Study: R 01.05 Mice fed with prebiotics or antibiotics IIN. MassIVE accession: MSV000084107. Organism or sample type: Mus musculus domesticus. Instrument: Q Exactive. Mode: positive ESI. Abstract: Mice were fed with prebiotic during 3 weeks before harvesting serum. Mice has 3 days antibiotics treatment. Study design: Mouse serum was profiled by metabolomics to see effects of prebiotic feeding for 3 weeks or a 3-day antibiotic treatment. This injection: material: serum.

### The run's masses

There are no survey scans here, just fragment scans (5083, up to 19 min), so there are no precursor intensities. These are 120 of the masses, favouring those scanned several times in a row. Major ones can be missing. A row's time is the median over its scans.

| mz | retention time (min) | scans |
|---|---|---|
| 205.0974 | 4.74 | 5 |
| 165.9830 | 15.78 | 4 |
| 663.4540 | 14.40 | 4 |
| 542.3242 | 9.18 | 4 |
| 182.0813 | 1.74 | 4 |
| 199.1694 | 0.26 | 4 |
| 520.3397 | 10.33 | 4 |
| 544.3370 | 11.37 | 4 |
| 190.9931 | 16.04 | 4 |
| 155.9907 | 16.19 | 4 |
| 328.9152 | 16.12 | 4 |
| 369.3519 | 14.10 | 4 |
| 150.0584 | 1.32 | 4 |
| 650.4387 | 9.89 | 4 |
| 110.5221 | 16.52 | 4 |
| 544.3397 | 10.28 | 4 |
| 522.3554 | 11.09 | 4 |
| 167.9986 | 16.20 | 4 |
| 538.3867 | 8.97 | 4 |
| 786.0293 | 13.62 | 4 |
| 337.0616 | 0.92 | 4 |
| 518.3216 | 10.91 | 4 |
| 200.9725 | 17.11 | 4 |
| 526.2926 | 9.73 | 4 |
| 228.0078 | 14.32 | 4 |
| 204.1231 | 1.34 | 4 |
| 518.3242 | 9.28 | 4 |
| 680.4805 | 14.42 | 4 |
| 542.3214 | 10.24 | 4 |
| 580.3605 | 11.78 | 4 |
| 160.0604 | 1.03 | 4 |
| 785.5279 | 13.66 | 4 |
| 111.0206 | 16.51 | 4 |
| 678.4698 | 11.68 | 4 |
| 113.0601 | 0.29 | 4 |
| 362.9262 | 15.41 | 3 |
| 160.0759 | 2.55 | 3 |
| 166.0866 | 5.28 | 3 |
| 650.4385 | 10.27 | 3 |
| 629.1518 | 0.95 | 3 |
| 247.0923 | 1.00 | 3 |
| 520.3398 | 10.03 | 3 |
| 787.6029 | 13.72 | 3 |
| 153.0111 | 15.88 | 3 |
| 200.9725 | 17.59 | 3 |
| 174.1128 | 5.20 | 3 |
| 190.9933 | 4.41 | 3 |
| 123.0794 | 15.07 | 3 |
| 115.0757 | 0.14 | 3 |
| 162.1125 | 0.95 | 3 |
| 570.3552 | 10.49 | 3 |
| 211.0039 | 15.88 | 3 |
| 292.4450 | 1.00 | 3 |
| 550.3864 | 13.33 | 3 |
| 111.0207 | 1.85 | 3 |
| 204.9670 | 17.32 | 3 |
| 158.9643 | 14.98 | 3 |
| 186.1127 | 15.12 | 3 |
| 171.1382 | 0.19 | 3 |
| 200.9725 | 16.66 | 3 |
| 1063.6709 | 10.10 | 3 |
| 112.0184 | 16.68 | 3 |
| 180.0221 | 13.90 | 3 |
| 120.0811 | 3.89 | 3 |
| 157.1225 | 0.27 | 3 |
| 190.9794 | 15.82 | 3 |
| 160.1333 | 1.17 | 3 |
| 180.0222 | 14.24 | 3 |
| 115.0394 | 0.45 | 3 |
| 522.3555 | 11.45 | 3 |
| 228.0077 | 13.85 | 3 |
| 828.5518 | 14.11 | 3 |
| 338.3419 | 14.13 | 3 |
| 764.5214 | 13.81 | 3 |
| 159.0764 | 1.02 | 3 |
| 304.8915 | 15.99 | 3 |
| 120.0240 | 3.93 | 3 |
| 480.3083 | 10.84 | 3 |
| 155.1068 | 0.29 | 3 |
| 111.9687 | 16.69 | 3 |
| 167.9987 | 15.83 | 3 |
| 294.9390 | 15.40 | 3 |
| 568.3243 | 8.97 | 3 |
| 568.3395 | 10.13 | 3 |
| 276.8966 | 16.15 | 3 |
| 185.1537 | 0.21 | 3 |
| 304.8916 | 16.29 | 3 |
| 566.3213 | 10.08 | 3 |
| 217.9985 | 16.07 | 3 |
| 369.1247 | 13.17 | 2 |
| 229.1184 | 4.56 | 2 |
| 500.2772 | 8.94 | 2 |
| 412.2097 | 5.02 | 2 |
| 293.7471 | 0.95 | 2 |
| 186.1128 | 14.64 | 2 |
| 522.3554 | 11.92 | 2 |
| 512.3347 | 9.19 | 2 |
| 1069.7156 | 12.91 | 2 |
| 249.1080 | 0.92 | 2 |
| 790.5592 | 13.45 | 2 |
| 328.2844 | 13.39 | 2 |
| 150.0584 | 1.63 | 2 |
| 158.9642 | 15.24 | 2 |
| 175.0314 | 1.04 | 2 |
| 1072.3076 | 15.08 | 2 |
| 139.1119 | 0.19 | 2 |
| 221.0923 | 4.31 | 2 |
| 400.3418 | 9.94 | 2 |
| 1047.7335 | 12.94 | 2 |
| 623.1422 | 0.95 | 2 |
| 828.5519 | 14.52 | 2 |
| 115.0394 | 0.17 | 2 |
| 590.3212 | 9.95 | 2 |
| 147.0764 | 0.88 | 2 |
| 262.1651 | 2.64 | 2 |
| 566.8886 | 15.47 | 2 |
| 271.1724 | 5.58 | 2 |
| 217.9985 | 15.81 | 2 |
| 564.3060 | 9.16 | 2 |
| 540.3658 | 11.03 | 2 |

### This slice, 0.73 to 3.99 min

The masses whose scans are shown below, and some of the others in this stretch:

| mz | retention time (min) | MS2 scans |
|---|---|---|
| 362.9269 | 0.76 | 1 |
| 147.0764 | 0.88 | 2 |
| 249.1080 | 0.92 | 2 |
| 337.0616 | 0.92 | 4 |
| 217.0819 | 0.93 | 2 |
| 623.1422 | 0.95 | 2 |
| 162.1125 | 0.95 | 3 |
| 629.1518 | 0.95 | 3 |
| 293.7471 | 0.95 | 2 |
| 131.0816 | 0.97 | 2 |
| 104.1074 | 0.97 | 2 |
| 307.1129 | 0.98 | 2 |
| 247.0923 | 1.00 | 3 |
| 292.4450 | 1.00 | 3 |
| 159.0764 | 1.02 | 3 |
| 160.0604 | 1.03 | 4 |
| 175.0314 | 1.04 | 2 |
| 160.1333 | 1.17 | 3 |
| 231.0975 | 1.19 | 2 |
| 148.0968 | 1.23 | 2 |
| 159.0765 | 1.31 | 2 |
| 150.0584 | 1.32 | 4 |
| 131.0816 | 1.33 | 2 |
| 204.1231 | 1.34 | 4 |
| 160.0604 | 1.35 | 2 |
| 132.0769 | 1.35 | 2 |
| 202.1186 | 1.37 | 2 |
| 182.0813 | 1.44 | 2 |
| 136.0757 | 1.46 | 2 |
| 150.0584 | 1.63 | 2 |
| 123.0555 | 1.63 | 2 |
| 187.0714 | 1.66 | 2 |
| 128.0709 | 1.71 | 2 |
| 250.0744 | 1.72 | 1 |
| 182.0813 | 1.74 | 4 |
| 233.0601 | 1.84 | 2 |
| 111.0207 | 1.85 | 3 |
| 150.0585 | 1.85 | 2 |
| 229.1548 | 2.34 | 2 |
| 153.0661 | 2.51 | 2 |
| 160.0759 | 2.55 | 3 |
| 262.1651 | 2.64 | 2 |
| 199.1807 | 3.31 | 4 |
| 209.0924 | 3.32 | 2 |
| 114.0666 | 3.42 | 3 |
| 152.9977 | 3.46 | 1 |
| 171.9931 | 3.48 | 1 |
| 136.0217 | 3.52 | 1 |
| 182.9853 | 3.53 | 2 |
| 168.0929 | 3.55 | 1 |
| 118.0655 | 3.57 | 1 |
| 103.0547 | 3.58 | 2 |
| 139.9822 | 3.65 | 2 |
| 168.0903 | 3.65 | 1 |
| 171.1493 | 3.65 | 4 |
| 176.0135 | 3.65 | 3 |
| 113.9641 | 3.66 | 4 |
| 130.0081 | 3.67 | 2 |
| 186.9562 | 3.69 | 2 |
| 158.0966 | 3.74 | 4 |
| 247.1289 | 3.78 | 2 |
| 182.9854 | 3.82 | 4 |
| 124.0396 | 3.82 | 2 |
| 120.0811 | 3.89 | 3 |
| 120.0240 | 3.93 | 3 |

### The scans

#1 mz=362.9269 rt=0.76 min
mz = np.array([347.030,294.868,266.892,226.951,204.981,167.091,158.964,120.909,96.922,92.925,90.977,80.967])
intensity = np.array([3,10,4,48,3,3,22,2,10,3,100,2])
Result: Reads as salt cluster ion. (p = 0.80)

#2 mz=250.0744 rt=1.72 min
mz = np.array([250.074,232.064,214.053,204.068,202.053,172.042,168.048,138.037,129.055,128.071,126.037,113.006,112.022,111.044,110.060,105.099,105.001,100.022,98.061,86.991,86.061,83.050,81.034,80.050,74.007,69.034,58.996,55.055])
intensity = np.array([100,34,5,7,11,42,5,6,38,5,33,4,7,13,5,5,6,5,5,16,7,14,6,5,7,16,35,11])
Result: Ion formula C9H16NO5S+; adduct and structure open. (p = 0.96). Likely class: Carboxylic acids and derivatives.
Peak formulas, by exact mass:
  55.055 C4H7+ (loss of C5H9NO5S)
  58.996 C2H3S+ (loss of C7H13NO5)
  69.034 C4H5O+ (loss of C5H11NO4S)
  74.007 C2H4NS+ (loss of C7H12O5)
  80.050 C5H6N+ (loss of C4H10O5S)
  81.034 C5H5O+ (loss of C4H11NO4S)
  83.050 C5H7O+ (loss of C4H9NO4S)
  86.061 C4H8NO+ (loss of C5H8O4S)
  86.991 C3H3OS+ (loss of C6H13NO4)
  98.061 C5H8NO+ (loss of C4H8O4S)
  100.022 C4H6NS+ (loss of C5H10O5)
  105.001 C3H5O2S+ (loss of C6H11NO3)
  110.060 C6H8NO+ (loss of C3H8O4S)
  111.044 C6H7O2+ (loss of C3H9NO3S)
  112.022 C5H6NS+ (loss of C4H10O5)
  113.006 C5H5OS+ (loss of C4H11NO4)
  126.037 C6H8NS+ (loss of C3H8O5)
  128.071 C6H10NO2+ (loss of C3H6O3S)
  129.055 C6H9O3+ (loss of C3H7NO2S)
  138.037 C7H8NS+
  168.048 C8H10NOS+
  214.053 C9H12NO3S+ (loss of 2 H2O)
  232.064 C9H14NO4S+ (loss of H2O)
  250.074 precursor

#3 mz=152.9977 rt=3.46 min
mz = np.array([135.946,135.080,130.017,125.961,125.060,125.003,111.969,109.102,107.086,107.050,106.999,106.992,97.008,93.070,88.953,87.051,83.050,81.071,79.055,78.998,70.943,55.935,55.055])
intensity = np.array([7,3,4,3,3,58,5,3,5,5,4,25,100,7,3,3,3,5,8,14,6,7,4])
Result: Reads as metal adduct ion. (p = 0.77)

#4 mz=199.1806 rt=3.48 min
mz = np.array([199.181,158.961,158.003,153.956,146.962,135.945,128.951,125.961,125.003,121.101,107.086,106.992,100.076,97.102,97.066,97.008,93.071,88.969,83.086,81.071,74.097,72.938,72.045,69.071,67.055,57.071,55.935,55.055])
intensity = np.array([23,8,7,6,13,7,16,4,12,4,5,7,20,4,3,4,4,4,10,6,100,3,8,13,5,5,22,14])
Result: Ion formula probably C11H23N2O+. (p = 0.57).
Peak formulas, by exact mass:
  55.055 C4H7+ (loss of C7H16N2O)
  57.071 C4H9+ (loss of C7H14N2O)
  67.055 C5H7+ (loss of C6H16N2O)
  69.071 C5H9+ (loss of C6H14N2O)
  72.045 C3H6NO+ (loss of C8H17N)
  74.097 C4H12N+ (loss of C7H11NO)
  81.071 C6H9+ (loss of C5H14N2O)
  83.086 C6H11+ (loss of C5H12N2O)
  100.076 C5H10NO+ (loss of C6H13N)
  107.086 C8H11+
  121.101 C9H13+
  199.181 precursor
Ranked candidates for C11H22N2O [M+H]+:
  3-cyclohexyl-1,1-diethylurea, CCN(CC)C(=O)NC1CCCCC1 0.35
  not listed 0.65

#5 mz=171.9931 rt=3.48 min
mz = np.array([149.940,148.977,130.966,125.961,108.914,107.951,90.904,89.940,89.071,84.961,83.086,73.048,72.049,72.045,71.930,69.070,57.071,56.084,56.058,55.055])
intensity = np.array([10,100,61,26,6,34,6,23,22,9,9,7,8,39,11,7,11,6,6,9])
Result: Reads as inorganic or metal-containing ion. (p = 0.80)

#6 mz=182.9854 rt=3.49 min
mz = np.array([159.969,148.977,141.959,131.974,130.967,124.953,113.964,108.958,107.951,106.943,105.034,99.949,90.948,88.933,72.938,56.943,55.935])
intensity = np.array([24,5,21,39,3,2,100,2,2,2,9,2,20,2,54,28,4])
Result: Reads as inorganic or metal-containing ion. (p = 0.80)

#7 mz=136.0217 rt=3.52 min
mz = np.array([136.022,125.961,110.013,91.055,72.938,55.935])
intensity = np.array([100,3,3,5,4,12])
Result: Reads as inorganic or metal-containing ion. (p = 0.80)

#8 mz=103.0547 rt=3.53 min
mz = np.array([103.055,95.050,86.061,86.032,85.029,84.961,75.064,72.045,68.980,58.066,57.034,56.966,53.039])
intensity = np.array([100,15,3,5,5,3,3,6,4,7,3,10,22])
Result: Ion formula probably C8H7+.

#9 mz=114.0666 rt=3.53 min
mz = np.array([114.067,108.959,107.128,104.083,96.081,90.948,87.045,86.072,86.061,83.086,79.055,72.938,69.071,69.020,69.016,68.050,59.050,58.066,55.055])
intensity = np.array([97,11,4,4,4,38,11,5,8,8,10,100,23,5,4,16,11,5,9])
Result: Ion formula probably C4H8N3O+.

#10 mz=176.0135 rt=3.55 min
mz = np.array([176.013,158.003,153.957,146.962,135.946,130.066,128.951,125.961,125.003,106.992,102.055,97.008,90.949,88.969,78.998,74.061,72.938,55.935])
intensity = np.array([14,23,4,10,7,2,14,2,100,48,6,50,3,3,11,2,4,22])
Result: Neutral losses: H2O to 158.003.

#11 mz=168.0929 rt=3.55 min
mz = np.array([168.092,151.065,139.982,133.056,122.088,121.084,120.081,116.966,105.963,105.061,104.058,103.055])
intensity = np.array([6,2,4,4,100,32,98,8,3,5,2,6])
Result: Neutral losses: CH2O2 to 122.088.

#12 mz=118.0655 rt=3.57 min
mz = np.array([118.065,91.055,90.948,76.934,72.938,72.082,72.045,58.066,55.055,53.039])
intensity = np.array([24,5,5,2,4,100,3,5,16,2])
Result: Ion formula probably C8H8N+. Much of the strong signal is not assigned to this ion.

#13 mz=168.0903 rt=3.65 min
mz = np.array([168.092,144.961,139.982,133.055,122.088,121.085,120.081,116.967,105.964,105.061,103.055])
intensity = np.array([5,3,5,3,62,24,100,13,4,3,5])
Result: No annotation.

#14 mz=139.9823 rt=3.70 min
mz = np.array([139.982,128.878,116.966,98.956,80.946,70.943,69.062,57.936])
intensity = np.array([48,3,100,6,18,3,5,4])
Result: Reads as inorganic or metal-containing ion. (p = 0.80)

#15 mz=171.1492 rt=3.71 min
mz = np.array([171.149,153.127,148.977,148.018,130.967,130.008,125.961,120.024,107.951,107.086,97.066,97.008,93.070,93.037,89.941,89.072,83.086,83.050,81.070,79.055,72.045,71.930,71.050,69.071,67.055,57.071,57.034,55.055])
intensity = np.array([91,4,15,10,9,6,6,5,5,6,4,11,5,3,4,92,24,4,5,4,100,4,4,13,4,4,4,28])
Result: Likely formula C9H18N2O ([M+H]+, ion C9H19N2O+). (p = 0.90).
Peak formulas, by exact mass:
  55.055 C4H7+ (loss of C5H12N2O)
  57.034 C3H5O+ (loss of C6H14N2)
  57.071 C4H9+ (loss of C5H10N2O)
  69.071 C5H9+ (loss of C4H10N2O)
  72.045 C3H6NO+ (loss of C6H13N)
  79.055 C6H7+
  81.070 C6H9+ (loss of C3H10N2O)
  83.086 C6H11+ (loss of C3H8N2O)
  89.072 C3H9N2O+ (loss of C6H10)
  93.070 C7H9+
  107.086 C8H11+
  171.149 precursor
Ranked candidates for C9H18N2O [M+H]+:
  3-Cyclohexyl-1,1-dimethylurea, CN(C)C(=O)NC1CCCCC1 0.37
  not listed 0.63

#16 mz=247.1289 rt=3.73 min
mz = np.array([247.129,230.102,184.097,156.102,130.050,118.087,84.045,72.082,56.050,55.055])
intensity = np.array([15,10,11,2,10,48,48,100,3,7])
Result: Likely gamma-glutamylvaline, CC(C)C(NC(=O)CCC(N)C(=O)O)C(=O)O (C10H18N2O5, [M+H]+). (p = 0.71).
Peak formulas, by exact mass:
  55.055 C4H7+ (loss of C6H12N2O5)
  72.082 C4H10N+ valine immonium
  84.045 C4H6NO+ (loss of C6H13NO4)
  118.087 C5H12NO2+ (piece *NC(C(=O)O)C(C)C)
  130.050 C5H8NO3+ (piece *C(=O)CCC(N)C(=O)O)
  184.097 C9H14NO3+ (loss of CH5NO2)
  247.129 precursor
Ranked candidates for C10H18N2O5 [M+H]+:
  gamma-glutamylvaline, CC(C)C(NC(=O)CCC(N)C(=O)O)C(=O)O 0.71
  2-amino-5-[[(1S)-1-carboxybutyl]amino]-5-oxopentanoic acid, CCCC(NC(=O)CCC(N)C(=O)O)C(=O)O 0.04
  not listed 0.25

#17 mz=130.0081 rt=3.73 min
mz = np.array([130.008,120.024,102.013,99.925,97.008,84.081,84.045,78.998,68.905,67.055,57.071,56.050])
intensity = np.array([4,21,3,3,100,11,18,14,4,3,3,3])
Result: Reads as aluminium adduct ion (AlC3H5NO3+). (p = 0.52)

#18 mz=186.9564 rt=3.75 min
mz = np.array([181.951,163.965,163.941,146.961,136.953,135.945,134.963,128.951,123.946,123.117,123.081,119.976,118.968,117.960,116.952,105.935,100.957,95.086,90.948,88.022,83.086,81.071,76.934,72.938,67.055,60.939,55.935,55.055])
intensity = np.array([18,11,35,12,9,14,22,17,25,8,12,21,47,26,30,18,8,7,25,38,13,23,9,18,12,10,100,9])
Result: Reads as inorganic or metal-containing ion. (p = 0.80)

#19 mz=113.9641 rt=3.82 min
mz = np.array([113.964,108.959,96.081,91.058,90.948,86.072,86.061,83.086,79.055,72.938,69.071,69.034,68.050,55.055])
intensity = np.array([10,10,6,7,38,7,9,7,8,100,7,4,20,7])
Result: Reads as iron adduct ion (FeC2H4NO+). (p = 0.97)

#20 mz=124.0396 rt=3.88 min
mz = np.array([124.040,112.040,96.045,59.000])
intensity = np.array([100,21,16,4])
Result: Likely formula C6H5NO2 ([M+H]+, ion C6H6NO2+). (p = 0.84).
Peak formulas, by exact mass:
  96.045 C5H6NO+ (loss of CO)
  124.040 precursor
Ranked candidates for C6H5NO2 [M+H]+:
  Picolinic acid, O=C(O)c1ccccn1 0.27
  not listed 0.73

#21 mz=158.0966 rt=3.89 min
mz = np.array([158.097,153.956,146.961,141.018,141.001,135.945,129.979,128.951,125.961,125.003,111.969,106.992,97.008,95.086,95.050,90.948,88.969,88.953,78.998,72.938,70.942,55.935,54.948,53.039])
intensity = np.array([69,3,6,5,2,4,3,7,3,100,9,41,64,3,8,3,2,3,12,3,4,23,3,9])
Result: Unknown.

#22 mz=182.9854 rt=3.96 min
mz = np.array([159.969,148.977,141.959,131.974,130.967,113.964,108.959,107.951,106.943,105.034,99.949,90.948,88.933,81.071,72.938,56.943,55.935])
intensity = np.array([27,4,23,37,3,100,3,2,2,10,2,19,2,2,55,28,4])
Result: Reads as inorganic or metal-containing ion. (p = 0.80)

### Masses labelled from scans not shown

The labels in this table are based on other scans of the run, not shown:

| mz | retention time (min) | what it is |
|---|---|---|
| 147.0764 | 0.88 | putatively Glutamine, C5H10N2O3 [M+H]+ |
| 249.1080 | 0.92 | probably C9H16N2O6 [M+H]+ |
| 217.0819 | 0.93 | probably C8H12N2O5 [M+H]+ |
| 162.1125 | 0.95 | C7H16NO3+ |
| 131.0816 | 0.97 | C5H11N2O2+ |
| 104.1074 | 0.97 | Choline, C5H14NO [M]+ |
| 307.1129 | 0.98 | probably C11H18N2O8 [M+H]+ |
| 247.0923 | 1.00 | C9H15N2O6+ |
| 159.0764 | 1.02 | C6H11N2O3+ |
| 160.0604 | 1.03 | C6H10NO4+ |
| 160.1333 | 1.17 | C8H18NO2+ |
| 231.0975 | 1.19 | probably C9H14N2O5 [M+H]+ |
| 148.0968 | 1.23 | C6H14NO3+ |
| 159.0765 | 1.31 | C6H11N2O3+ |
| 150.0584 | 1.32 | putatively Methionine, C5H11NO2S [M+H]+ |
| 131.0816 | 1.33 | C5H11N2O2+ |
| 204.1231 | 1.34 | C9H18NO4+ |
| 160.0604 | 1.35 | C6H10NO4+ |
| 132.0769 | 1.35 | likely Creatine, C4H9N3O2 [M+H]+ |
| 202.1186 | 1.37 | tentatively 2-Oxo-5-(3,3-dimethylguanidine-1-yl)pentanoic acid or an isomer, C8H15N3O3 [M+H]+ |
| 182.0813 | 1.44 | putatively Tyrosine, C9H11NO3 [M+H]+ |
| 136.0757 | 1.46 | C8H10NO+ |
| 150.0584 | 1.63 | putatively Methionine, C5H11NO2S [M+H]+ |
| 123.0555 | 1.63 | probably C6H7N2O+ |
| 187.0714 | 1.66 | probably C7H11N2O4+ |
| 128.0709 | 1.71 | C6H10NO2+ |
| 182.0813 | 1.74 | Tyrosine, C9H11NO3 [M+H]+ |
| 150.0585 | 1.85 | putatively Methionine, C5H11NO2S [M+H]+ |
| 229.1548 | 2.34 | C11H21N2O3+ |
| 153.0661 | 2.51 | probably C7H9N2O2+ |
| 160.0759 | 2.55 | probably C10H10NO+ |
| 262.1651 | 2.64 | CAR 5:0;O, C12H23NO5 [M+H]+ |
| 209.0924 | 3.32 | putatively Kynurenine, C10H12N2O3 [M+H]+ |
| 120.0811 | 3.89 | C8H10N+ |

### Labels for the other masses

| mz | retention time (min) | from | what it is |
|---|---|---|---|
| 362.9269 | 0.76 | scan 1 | probably a salt cluster ion |
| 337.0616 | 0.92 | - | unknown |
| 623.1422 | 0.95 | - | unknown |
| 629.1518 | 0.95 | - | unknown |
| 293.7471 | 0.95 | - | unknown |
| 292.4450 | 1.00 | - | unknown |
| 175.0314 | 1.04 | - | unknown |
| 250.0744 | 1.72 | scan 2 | C9H16NO5S+ |
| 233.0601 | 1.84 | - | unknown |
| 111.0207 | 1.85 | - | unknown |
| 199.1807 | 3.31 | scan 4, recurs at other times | tentatively C11H23N2O+ (perhaps background, or a peak's tail) |
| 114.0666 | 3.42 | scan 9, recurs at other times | tentatively C4H8N3O+ (perhaps background, or a peak's tail) |
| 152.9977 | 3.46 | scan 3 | probably a metal adduct ion |
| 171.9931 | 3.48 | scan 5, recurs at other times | probably an inorganic or metal-containing ion (perhaps background, or a peak's tail) |
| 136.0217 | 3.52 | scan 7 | probably an inorganic or metal-containing ion |
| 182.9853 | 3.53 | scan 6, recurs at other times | probably an inorganic or metal-containing ion (perhaps background, or a peak's tail) |
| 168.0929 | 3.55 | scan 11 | unknown |
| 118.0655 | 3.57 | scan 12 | tentatively C8H8N+ (the spectrum may be mixed) |
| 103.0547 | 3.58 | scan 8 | tentatively C8H7+ |
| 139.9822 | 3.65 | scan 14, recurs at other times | probably an inorganic or metal-containing ion (perhaps background, or a peak's tail) |
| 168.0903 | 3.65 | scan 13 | unknown |
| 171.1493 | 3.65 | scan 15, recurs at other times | probably C9H18N2O [M+H]+ (perhaps background, or a peak's tail) |
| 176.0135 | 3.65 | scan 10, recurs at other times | unknown (perhaps background, or a peak's tail) |
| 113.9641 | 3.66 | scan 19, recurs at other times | probably an iron adduct ion (perhaps background, or a peak's tail) |
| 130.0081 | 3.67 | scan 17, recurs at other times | probably an aluminium adduct ion (perhaps background, or a peak's tail) |
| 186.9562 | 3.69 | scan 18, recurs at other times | probably an inorganic or metal-containing ion (perhaps background, or a peak's tail) |
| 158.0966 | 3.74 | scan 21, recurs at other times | unknown (perhaps background, or a peak's tail) |
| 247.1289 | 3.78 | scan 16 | likely gamma-glutamylvaline, C10H18N2O5 [M+H]+ |
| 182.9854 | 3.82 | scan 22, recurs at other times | probably an inorganic or metal-containing ion (perhaps background, or a peak's tail) |
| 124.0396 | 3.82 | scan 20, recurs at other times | probably C6H5NO2 [M+H]+ (perhaps background, or a peak's tail) |
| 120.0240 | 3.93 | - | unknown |